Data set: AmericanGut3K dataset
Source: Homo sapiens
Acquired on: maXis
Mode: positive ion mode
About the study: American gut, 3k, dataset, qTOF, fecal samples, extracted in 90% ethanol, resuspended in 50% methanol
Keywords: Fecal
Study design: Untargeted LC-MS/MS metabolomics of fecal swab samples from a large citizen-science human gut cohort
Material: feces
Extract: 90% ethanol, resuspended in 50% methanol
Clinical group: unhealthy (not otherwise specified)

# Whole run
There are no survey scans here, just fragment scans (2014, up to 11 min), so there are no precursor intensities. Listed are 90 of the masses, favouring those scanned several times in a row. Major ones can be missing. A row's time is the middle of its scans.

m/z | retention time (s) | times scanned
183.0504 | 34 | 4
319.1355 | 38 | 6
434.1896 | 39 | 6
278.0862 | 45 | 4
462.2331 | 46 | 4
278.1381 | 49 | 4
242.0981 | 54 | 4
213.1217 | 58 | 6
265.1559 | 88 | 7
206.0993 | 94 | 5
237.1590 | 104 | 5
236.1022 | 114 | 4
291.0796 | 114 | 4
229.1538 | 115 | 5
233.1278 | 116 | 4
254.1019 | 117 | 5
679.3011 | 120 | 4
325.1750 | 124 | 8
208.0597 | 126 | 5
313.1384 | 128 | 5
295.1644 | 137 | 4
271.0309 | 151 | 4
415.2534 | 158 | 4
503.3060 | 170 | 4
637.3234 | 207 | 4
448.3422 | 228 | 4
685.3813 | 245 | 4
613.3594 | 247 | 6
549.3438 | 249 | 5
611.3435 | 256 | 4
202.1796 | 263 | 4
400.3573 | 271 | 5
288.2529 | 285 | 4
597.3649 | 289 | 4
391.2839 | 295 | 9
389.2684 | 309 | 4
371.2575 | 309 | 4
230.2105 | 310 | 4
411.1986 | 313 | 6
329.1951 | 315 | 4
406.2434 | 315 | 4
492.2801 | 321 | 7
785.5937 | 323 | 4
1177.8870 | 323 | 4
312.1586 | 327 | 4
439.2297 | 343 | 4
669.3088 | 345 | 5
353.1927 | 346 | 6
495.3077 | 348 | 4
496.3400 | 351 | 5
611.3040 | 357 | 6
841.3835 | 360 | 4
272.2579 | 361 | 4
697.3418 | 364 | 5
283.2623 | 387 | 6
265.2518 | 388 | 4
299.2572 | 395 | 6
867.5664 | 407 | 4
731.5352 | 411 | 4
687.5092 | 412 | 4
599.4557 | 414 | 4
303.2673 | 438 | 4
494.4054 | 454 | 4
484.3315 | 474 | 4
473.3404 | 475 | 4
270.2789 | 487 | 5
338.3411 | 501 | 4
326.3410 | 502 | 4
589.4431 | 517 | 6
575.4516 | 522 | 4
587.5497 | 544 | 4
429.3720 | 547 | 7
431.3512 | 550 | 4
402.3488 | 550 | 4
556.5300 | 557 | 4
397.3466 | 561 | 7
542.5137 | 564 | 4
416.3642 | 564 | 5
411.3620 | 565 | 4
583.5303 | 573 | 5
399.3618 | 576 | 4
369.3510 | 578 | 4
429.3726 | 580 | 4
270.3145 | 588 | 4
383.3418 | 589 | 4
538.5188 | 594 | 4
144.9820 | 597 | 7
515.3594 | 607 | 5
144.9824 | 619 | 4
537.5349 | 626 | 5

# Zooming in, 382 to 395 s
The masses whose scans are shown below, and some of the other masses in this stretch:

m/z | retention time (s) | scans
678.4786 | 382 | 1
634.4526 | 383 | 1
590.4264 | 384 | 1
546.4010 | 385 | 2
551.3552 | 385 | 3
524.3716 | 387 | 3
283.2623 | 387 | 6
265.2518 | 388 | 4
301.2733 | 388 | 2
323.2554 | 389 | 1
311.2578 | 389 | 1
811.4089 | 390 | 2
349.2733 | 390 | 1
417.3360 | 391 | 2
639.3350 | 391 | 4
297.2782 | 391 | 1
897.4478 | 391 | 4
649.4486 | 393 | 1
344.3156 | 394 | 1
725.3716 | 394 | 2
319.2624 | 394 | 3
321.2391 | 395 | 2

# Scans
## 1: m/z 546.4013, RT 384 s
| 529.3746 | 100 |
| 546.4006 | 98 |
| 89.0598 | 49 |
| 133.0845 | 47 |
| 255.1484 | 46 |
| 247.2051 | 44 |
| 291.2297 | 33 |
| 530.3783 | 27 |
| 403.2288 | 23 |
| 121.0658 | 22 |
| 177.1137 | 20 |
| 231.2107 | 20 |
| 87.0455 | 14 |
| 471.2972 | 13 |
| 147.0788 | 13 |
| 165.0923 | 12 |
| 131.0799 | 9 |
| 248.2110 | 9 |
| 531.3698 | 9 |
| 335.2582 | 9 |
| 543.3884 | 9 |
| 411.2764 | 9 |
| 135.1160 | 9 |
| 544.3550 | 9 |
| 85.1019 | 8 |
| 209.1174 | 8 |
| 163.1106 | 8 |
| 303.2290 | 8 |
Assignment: Ion C29H56NO8+, likely [M+NH4]+ of C29H52O8; structure open. Confidence 0.75. Class: Phenol ethers.
Peak formulas, by exact mass: m/z 546.4006 C29H56NO8+ (precursor) | m/z 529.3746 C29H53O8+ (NH3 lost) | m/z 403.2288 C20H35O8+ (C9H21N lost) | m/z 291.2297 C19H31O2+ | m/z 247.2051 C17H27O+ | m/z 231.2107 C17H27+ | m/z 209.1174 C12H17O3+ | m/z 163.1106 C11H15O+ | m/z 147.0788 C10H11O+ | m/z 135.1160 C10H15+ | m/z 85.1019 C6H13+
Possible structures for C29H52O8 [M+NH4]+ (probability): CCCCCCCCCc1ccc(OCCOCCOCCOCCOCCOCCOCCO)cc1 (0.43) | CCCCCCCCCc1ccccc1OCCOCCOCCOCCOCCOCCOCCO (0.05) | not listed (0.52)

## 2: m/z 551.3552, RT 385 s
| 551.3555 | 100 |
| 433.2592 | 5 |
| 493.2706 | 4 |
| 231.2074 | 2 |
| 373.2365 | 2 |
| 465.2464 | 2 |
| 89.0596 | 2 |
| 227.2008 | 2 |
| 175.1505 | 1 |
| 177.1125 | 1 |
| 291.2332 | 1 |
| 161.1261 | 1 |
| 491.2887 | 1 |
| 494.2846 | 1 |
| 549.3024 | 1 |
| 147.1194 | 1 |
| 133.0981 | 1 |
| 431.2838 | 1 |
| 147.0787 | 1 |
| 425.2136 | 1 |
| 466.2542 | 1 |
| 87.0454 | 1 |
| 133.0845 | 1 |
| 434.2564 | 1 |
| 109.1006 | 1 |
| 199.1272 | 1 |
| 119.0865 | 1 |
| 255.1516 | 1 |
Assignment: Elutes with scan 1, and together they fit one molecule, C29H52O8, as [M+NH4]+ there and [M+Na]+ here. That would make the ion C29H52NaO8+.
Peak formulas, by exact mass: m/z 551.3555 C29H52NaO8+ (precursor) | m/z 465.2464 C23H38NaO8+ (C6H14 lost) | m/z 425.2136 C20H34NaO8+ (C9H18 lost) | m/z 373.2365 C21H34NaO4+ (C8H18O4 lost) | m/z 291.2332 C19H31O2+ | m/z 227.2008 C14H27O2+ | m/z 109.1006 C8H13+

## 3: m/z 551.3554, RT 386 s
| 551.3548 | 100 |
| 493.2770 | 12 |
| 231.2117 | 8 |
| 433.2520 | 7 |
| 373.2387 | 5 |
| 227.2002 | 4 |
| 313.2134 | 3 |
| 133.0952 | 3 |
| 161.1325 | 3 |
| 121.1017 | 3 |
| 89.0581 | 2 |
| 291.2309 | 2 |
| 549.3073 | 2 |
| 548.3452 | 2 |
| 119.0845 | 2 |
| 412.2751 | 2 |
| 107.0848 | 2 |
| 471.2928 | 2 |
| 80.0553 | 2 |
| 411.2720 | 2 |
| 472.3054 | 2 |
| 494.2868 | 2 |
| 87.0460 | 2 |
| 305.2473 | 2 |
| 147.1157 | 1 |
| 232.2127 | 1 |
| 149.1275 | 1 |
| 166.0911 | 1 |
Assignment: Comes out with scan 1, and together they fit one molecule, C29H52O8, as [M+NH4]+ there and [M+Na]+ here. That would make the ion C29H52NaO8+.
Peak formulas, by exact mass: m/z 551.3548 C29H52NaO8+ (precursor) | m/z 493.2770 C25H42NaO8+ (C4H10 lost) | m/z 433.2520 C23H38NaO6+ (C6H14O2 lost) | m/z 313.2134 C19H30NaO2+ | m/z 305.2473 C20H33O2+ | m/z 291.2309 C19H31O2+ | m/z 231.2117 C17H27+ | m/z 227.2002 C14H27O2+ | m/z 161.1325 C12H17+ | m/z 147.1157 C11H15+ | m/z 121.1017 C9H13+ | m/z 119.0845 C9H11+ | m/z 107.0848 C8H11+

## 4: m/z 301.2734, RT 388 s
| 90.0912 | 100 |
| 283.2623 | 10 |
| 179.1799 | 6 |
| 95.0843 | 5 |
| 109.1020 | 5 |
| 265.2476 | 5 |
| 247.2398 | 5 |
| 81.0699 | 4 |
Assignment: Ion formula probably C18H37O3+. A better scan would help confirm this.

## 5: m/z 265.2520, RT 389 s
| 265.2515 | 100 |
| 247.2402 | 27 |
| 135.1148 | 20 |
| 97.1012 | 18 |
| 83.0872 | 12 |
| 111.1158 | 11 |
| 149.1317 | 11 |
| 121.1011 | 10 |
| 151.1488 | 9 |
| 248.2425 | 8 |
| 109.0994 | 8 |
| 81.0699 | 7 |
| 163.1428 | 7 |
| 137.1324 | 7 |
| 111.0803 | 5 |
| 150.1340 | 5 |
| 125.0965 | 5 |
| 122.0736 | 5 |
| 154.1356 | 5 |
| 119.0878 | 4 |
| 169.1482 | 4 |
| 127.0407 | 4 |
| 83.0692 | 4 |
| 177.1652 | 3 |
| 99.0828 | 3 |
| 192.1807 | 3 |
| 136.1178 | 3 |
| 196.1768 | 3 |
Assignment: Ion formula C18H33O+; adduct and structure open. Confidence 1.00. Class: Fatty Acyls.
Peak formulas, by exact mass: m/z 265.2515 C18H33O+ (precursor) | m/z 247.2402 C18H31+ (H2O lost) | m/z 151.1488 C11H19+ (C7H14O lost) | m/z 149.1317 C11H17+ (C7H16O lost) | m/z 137.1324 C10H17+ (C8H16O lost) | m/z 125.0965 C8H13O+ (C10H20 lost) | m/z 121.1011 C9H13+ (C9H20O lost) | m/z 111.1158 C8H15+ (C10H18O lost) | m/z 111.0803 C7H11O+ (C11H22 lost) | m/z 97.1012 C7H13+ (C11H20O lost) | m/z 81.0699 C6H9+ (C12H24O lost)

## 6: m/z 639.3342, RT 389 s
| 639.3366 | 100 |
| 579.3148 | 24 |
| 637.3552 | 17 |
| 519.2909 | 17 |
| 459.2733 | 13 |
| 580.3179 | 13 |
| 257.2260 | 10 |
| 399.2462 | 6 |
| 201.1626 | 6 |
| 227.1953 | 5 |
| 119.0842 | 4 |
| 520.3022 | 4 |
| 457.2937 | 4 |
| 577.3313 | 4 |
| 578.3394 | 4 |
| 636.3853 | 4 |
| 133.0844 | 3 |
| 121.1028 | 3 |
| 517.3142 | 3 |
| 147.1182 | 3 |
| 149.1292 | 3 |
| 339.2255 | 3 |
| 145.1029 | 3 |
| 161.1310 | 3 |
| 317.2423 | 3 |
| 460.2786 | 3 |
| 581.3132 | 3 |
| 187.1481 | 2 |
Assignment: Ion formula probably C31H52NaO12+. A better scan would help confirm this. Confidence 0.81.
Peak formulas, by exact mass: m/z 639.3366 C31H52NaO12+ (precursor) | m/z 577.3313 C30H50NaO9+ (CH2O3 lost) | m/z 459.2733 C25H40NaO6+ (C6H12O6 lost) | m/z 399.2462 C23H36NaO4+ | m/z 339.2255 C21H32NaO2+ | m/z 317.2423 C19H34NaO2+ | m/z 257.2260 C19H29+ | m/z 201.1626 C15H21+ | m/z 187.1481 C14H19+ | m/z 161.1310 C12H17+ | m/z 133.0844 C6H13O3+ | m/z 119.0842 C9H11+

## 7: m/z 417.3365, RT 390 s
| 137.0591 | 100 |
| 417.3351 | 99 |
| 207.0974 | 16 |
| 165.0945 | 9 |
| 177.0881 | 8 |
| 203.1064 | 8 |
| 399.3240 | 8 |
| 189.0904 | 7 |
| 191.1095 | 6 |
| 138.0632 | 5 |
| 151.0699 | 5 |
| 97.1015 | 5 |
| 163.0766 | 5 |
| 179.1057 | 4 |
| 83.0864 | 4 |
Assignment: Ion C27H45O3+, likely [M+H]+ of C27H44O3; structure open. Confidence 0.73.
Peak formulas, by exact mass: m/z 417.3351 C27H45O3+ (precursor) | m/z 399.3240 C27H43O2+ (H2O lost) | m/z 203.1064 C13H15O2+ | m/z 189.0904 C12H13O2+ | m/z 179.1057 C11H15O2+ | m/z 137.0591 C8H9O2+ | m/z 97.1015 C7H13+ | m/z 83.0864 C6H11+

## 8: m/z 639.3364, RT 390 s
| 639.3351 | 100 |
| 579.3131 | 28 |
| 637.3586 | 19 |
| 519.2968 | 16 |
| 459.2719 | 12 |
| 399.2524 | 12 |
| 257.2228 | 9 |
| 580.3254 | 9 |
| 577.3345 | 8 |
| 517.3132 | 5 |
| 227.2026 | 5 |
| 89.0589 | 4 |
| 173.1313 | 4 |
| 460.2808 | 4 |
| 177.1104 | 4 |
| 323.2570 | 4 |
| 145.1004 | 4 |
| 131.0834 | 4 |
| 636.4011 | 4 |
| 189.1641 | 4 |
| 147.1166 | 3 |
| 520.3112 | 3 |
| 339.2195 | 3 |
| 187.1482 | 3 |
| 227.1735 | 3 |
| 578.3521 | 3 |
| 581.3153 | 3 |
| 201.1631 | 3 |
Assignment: Ion formula probably C31H52NaO12+. A better scan would help confirm this. Confidence 0.79.
Peak formulas, by exact mass: m/z 639.3351 C31H52NaO12+ (precursor) | m/z 579.3131 C29H48NaO10+ (C2H4O2 lost) | m/z 577.3345 C30H50NaO9+ (CH2O3 lost) | m/z 519.2968 C29H43O8+ | m/z 459.2719 C25H40NaO6+ (C6H12O6 lost) | m/z 399.2524 C23H36NaO4+ | m/z 201.1631 C15H21+ | m/z 189.1641 C14H21+ | m/z 187.1482 C14H19+ | m/z 177.1104 C8H17O4+ | m/z 173.1313 C13H17+ | m/z 147.1166 C11H15+ | m/z 145.1004 C11H13+ | m/z 89.0589 C4H9O2+

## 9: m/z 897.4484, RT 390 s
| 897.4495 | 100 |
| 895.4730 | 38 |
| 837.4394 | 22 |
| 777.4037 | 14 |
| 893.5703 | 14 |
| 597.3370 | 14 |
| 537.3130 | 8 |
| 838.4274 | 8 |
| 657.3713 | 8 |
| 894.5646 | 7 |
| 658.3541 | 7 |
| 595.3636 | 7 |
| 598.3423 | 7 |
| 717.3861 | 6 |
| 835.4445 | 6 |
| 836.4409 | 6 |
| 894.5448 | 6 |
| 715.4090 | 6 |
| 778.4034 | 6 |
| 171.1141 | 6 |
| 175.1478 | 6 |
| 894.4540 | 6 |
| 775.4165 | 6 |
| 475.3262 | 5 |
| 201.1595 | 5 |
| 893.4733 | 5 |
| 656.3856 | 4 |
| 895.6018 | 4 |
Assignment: Ion formula probably C43H70NaO18+. A better scan would help confirm this. Confidence 0.69.
Peak formulas, by exact mass: m/z 897.4495 C43H70NaO18+ (precursor) | m/z 835.4445 C42H68NaO15+ (CH2O3 lost) | m/z 775.4165 C40H64NaO13+ (C3H6O5 lost) | m/z 657.3713 C30H57O15+ | m/z 597.3370 C33H50NaO8+ | m/z 537.3130 C31H46NaO6+ | m/z 175.1478 C13H19+

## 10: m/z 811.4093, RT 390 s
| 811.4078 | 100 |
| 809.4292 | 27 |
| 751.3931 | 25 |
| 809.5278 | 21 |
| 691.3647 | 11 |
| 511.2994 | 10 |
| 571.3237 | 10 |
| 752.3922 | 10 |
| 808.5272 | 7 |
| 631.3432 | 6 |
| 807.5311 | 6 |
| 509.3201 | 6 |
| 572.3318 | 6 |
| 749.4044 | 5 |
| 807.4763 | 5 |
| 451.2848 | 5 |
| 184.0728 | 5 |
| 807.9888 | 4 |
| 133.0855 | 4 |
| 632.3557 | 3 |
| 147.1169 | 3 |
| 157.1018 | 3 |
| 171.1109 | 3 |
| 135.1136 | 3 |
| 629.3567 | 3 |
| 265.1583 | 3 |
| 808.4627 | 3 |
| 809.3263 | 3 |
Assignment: Ion formula probably C39H64NaO16+. A better scan would help confirm this. Confidence 0.81.
Peak formulas, by exact mass: m/z 811.4078 C39H64NaO16+ (precursor) | m/z 751.3931 C39H59O14+ | m/z 749.4044 C38H62NaO13+ (CH2O3 lost) | m/z 631.3432 C33H52NaO10+ (C6H12O6 lost) | m/z 571.3237 C31H48NaO8+ | m/z 511.2994 C29H44NaO6+ | m/z 509.3201 C30H46NaO5+ | m/z 265.1583 C19H21O+ | m/z 157.1018 C12H13+ | m/z 147.1169 C11H15+ | m/z 133.0855 C6H13O3+

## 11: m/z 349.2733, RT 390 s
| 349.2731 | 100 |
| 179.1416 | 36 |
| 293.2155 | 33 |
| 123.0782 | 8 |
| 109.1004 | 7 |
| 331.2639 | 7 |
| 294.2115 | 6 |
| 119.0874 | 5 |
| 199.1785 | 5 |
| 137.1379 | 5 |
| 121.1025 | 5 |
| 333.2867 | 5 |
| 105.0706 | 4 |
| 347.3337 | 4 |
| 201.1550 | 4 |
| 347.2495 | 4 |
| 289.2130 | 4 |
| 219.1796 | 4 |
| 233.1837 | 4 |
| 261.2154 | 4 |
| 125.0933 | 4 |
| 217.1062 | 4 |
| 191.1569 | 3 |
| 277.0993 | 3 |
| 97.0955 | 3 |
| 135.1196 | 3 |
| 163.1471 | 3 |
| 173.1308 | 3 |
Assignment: Ion C22H37O3+, likely [M+H]+ of C22H36O3; structure open.

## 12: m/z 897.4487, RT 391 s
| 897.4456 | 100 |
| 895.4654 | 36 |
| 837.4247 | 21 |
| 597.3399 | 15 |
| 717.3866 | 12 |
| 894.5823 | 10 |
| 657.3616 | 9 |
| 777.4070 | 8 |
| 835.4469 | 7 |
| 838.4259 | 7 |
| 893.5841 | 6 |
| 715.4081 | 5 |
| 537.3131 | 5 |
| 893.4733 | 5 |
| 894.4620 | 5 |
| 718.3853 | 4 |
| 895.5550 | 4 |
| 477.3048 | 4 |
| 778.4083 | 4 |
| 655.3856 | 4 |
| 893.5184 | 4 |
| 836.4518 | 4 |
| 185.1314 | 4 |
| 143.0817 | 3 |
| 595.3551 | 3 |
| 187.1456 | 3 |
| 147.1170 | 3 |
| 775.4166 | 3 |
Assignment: Ion formula probably C43H70NaO18+. This ion alone may not settle the call. Confidence 0.65.
Peak formulas, by exact mass: m/z 897.4456 C43H70NaO18+ (precursor) | m/z 835.4469 C42H68NaO15+ (CH2O3 lost) | m/z 777.4070 C41H61O14+ | m/z 775.4166 C40H64NaO13+ (C3H6O5 lost) | m/z 595.3551 C34H52NaO7+ | m/z 537.3131 C31H46NaO6+ | m/z 185.1314 C14H17+ | m/z 147.1170 C11H15+

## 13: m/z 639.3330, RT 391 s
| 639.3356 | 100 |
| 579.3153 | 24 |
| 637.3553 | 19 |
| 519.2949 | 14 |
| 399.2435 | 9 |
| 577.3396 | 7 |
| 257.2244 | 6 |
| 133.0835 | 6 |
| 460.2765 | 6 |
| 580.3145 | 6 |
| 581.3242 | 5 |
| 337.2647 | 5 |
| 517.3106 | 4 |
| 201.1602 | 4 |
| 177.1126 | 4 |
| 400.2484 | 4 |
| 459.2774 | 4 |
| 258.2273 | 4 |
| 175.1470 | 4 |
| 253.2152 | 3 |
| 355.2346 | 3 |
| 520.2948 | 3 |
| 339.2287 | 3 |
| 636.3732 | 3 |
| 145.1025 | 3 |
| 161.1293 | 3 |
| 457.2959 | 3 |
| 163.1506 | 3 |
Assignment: Ion formula probably C31H52NaO12+. A better scan would help confirm this. Confidence 0.79.
Peak formulas, by exact mass: m/z 639.3356 C31H52NaO12+ (precursor) | m/z 581.3242 C29H50NaO10+ (C2H2O2 lost) | m/z 459.2774 C20H43O11+ (C11H9NaO lost) | m/z 253.2152 C16H29O2+ | m/z 177.1126 C8H17O4+ | m/z 175.1470 C13H19+

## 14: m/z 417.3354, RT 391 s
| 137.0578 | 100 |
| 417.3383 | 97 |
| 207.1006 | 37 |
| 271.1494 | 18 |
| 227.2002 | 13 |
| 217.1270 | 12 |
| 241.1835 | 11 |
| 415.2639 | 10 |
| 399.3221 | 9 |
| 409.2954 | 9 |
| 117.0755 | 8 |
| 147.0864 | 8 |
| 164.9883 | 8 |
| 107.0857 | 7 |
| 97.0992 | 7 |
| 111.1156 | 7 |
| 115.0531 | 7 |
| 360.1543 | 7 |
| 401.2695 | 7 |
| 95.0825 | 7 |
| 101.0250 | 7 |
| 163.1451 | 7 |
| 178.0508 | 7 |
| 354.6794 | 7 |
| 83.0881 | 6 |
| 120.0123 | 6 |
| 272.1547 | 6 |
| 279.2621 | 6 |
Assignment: Ion formula C27H45O3+; adduct and structure open.

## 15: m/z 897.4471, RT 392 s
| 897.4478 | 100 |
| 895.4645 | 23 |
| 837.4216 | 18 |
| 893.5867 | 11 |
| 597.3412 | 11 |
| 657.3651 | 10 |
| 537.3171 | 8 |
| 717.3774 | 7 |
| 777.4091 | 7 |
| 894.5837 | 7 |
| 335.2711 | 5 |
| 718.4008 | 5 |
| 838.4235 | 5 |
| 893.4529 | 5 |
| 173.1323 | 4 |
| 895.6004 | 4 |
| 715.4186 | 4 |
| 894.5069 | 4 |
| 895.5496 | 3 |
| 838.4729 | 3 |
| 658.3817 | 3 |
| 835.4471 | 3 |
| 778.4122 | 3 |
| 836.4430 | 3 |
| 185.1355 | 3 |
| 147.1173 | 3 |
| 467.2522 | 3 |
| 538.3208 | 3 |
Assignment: Ion formula probably C43H70NaO18+. This ion alone may not settle the call. Confidence 0.77.
Peak formulas, by exact mass: m/z 897.4478 C43H70NaO18+ (precursor) | m/z 837.4216 C41H66NaO16+ (C2H4O2 lost) | m/z 835.4471 C42H68NaO15+ (CH2O3 lost) | m/z 777.4091 C41H61O14+ | m/z 717.3774 C37H58NaO12+ (C6H12O6 lost) | m/z 537.3171 C31H46NaO6+ | m/z 173.1323 C13H17+ | m/z 147.1173 C11H15+

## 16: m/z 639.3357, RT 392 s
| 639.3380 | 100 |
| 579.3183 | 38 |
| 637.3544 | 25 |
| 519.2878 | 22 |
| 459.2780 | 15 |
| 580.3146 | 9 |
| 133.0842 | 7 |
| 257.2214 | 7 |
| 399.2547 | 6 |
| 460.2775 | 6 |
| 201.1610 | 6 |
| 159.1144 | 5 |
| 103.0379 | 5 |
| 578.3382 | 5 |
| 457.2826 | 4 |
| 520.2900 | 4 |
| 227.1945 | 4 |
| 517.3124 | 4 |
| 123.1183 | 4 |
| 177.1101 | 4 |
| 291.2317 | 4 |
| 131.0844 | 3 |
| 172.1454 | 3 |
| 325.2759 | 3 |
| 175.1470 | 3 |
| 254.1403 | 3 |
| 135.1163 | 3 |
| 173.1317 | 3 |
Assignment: Ion formula probably C31H52NaO12+. A better scan would help confirm this. Confidence 0.76.
Peak formulas, by exact mass: m/z 639.3380 C31H52NaO12+ (precursor) | m/z 579.3183 C31H47O10+ | m/z 519.2878 C27H44NaO8+ (C4H8O4 lost) | m/z 459.2780 C20H43O11+ (C11H9NaO lost) | m/z 399.2547 C18H39O9+ | m/z 291.2317 C19H31O2+ | m/z 177.1101 C8H17O4+ | m/z 175.1470 C13H19+ | m/z 173.1317 C13H17+ | m/z 135.1163 C10H15+ | m/z 133.0842 C6H13O3+ | m/z 131.0844 C10H11+ | m/z 103.0379 C4H7O3+

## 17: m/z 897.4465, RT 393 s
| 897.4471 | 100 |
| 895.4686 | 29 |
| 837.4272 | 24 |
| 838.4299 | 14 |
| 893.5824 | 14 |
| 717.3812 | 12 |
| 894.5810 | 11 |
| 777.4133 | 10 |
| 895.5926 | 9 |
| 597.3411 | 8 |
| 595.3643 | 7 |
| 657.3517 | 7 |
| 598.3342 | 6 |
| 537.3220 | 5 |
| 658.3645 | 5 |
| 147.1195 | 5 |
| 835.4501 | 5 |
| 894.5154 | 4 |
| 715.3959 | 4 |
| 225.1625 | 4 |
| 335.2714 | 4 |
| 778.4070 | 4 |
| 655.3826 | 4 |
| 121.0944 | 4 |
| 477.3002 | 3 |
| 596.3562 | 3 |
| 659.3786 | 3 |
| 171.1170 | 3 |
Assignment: Ion formula probably C43H70NaO18+. This ion alone may not settle the call. Confidence 0.79.
Peak formulas, by exact mass: m/z 897.4471 C43H70NaO18+ (precursor) | m/z 717.3812 C37H58NaO12+ (C6H12O6 lost) | m/z 715.3959 C38H60NaO11+ (C5H10O7 lost) | m/z 225.1625 C17H21+ | m/z 171.1170 C13H15+

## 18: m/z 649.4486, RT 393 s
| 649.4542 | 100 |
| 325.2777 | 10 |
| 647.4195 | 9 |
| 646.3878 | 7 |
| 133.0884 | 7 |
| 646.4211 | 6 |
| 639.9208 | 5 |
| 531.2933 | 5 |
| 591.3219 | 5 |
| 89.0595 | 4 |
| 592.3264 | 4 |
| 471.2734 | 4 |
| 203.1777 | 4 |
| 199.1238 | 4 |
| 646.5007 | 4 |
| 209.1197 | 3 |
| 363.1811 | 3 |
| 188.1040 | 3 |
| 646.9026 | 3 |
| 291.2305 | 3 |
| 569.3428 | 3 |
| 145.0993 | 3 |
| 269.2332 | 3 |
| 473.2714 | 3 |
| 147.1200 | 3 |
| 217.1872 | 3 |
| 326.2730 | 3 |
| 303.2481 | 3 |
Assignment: By mass alone: 89.0595 C4H9O2+. Commonly read as 89.0595 (polyethylene glycol unit), though other structures fit.

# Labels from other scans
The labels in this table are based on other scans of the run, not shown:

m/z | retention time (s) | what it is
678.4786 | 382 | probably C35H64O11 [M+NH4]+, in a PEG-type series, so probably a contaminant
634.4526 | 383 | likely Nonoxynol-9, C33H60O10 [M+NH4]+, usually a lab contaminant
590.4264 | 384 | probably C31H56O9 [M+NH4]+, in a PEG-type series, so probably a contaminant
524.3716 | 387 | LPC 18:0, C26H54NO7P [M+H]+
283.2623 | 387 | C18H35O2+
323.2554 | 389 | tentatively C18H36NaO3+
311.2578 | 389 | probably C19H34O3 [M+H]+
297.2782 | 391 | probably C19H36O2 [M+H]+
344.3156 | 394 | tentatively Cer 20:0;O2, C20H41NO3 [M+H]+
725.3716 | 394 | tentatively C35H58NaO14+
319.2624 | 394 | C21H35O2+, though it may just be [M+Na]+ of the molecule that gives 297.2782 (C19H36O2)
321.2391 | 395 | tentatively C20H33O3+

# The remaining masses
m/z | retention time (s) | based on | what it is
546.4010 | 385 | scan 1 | probably C29H52O8 [M+NH4]+, in a PEG-type series, so probably a contaminant
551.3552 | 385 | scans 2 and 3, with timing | probably [M+Na]+ of the molecule that gives 546.4010 (C29H52O8), in a PEG-type series, so probably a contaminant
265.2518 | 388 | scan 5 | C18H33O+
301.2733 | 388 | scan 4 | tentatively C18H37O3+
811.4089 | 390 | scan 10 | tentatively C39H64NaO16+
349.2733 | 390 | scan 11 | probably C22H36O3 [M+H]+
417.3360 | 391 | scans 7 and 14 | probably C27H44O3 [M+H]+
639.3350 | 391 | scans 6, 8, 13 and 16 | tentatively C31H52NaO12+
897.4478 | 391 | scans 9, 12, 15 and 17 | tentatively C43H70NaO18+
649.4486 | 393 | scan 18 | unknown

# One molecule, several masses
- At 385 s, 2 masses probably come from one molecule, C29H52O8, in a PEG-type series, so probably a contaminant: 546.4010 [M+NH4]+ and 551.3552 [M+Na]+.